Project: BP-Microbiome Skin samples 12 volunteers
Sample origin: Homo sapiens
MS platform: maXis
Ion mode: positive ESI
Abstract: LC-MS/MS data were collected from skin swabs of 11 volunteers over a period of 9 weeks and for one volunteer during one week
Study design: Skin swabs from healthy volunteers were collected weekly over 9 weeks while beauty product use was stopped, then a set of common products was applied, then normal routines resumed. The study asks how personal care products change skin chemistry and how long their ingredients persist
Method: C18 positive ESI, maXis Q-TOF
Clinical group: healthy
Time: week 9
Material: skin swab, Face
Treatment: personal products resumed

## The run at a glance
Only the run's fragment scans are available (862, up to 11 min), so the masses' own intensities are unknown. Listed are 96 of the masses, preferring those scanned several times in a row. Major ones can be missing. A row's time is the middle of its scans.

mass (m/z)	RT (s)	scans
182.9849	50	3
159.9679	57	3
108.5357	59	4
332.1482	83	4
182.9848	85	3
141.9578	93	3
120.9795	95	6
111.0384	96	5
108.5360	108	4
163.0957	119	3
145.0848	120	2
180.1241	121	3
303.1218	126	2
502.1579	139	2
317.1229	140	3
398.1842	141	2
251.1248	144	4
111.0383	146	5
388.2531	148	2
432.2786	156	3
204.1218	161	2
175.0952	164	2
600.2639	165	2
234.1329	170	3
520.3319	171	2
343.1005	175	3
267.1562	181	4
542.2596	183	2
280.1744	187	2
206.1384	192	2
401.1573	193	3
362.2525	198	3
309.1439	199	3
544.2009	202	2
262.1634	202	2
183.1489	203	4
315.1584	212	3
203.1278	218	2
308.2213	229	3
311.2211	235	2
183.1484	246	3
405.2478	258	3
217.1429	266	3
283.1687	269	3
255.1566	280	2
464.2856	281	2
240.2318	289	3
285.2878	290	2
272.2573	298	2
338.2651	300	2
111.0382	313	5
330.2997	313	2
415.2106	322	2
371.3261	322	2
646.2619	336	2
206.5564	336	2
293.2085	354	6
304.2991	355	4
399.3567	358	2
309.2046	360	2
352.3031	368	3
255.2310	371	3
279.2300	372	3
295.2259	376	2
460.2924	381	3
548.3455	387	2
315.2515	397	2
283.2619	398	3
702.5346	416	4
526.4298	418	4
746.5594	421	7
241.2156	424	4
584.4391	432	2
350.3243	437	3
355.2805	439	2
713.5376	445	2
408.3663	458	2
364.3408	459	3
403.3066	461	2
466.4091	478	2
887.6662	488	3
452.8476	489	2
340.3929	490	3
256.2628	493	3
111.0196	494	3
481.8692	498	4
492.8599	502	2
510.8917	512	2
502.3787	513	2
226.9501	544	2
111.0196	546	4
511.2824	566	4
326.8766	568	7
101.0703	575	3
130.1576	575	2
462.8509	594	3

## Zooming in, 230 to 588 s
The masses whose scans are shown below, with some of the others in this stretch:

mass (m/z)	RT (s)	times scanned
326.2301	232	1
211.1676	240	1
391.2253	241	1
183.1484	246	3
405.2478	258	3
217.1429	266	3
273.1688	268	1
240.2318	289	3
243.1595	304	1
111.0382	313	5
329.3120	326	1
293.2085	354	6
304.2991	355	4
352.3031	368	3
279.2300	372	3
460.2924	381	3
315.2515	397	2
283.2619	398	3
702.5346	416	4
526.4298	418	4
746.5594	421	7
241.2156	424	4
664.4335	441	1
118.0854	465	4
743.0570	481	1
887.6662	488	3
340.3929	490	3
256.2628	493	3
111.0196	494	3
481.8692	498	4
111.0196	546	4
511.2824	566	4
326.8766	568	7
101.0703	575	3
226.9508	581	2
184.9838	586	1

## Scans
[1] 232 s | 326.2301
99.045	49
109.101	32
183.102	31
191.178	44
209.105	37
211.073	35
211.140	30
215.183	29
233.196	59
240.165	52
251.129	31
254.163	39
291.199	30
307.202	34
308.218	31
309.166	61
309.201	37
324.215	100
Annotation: Best ion formula, uncertain: C18H32NO4+. This scan alone may not settle the call. Much of the strong signal is not assigned to this ion.

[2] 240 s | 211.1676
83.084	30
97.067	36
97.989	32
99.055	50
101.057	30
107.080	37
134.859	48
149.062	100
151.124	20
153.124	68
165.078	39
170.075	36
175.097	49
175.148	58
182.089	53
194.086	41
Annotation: Best ion formula, uncertain: C13H23O2+. This scan alone may not settle the call. Much of the strong signal is not assigned to this ion.

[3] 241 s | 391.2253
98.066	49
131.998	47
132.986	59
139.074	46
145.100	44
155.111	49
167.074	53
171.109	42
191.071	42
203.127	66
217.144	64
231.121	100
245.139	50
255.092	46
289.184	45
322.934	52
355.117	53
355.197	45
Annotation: Best ion formula, uncertain: C20H33F2O5+. This scan alone may not settle the call. Much of the strong signal is not assigned to this ion.

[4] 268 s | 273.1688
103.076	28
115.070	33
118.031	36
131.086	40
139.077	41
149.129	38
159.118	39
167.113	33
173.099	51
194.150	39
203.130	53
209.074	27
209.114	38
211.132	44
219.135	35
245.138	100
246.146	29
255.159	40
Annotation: Neutral losses: H2O to 255.159, C2H4 to 245.138, 3 H2O to 219.135. Low-mass fragments fit 131.086 C10H11+. Formula: undetermined. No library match.

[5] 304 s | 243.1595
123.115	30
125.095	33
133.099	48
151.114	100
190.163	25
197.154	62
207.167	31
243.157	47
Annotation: Best ion formula, uncertain: C13H23O4+. Much of the strong signal is not assigned to this ion.

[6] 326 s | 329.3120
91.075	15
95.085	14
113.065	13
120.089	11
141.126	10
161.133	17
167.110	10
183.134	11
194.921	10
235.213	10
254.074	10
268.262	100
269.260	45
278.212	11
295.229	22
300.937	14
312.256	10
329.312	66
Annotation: Low-mass fragments fit 91.075 C4H11O2+. Formula: undetermined. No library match.

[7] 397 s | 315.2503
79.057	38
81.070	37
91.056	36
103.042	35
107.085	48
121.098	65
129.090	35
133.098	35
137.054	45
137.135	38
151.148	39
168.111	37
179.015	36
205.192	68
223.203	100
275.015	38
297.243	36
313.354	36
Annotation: Low-mass fragments fit 151.148 C11H19+, 81.070 C6H9+. Formula: undetermined. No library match.

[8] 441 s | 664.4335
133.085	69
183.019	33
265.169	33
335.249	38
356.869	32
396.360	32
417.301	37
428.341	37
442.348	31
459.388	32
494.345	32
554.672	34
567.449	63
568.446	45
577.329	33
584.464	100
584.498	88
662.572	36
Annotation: Best ion formula, uncertain: C30H66NO12S+. This spectrum alone may not be enough to confirm it.

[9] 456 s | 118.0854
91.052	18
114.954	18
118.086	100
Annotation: Best ion formula, uncertain: C5H12NO2+. This scan alone may not settle the call.

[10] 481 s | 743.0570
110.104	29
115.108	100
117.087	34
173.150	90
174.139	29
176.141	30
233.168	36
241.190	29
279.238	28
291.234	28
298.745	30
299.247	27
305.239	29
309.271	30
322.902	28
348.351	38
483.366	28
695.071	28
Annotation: Formula: undetermined. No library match.

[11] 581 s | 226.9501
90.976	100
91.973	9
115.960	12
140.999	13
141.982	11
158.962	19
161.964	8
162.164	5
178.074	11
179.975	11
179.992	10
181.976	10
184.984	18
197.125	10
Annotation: Reads as salt cluster ion. This scan alone may not settle the call.

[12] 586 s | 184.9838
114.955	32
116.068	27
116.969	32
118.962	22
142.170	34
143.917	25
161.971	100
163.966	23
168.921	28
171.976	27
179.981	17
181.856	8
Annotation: Reads as inorganic or metal-containing ion. This scan alone may not settle the call.

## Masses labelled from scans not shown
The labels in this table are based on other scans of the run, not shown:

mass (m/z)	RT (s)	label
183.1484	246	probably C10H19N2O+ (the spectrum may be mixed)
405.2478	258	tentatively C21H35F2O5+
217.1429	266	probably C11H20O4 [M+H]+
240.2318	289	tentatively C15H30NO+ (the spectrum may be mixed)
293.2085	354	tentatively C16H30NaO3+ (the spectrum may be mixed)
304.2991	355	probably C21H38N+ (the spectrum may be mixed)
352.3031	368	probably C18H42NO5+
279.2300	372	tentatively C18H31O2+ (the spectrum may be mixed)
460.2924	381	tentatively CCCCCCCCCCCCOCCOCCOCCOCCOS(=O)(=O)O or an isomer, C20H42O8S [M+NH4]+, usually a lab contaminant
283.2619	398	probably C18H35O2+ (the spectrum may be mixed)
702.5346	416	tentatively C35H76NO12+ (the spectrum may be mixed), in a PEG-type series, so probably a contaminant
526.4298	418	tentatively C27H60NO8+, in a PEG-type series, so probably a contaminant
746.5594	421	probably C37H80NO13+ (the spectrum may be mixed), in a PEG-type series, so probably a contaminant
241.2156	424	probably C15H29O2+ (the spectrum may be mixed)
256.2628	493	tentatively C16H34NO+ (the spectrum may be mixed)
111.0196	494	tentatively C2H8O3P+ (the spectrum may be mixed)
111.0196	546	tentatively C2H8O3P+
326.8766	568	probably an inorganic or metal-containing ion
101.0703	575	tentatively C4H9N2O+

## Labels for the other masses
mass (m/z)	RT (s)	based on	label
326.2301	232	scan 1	tentatively C18H32NO4+ (the spectrum may be mixed)
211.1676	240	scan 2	tentatively C13H23O2+ (the spectrum may be mixed)
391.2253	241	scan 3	tentatively C20H33F2O5+ (the spectrum may be mixed)
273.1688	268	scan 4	unknown
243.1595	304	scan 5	tentatively C13H23O4+ (the spectrum may be mixed)
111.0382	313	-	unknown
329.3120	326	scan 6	unknown
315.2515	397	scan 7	unknown
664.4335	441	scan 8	tentatively C30H66NO12S+
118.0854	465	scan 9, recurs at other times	tentatively C5H12NO2+ (perhaps background, or a peak's tail)
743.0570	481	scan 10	unknown
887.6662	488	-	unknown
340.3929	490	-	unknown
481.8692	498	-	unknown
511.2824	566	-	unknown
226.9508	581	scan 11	probably a salt cluster ion
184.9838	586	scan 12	probably an inorganic or metal-containing ion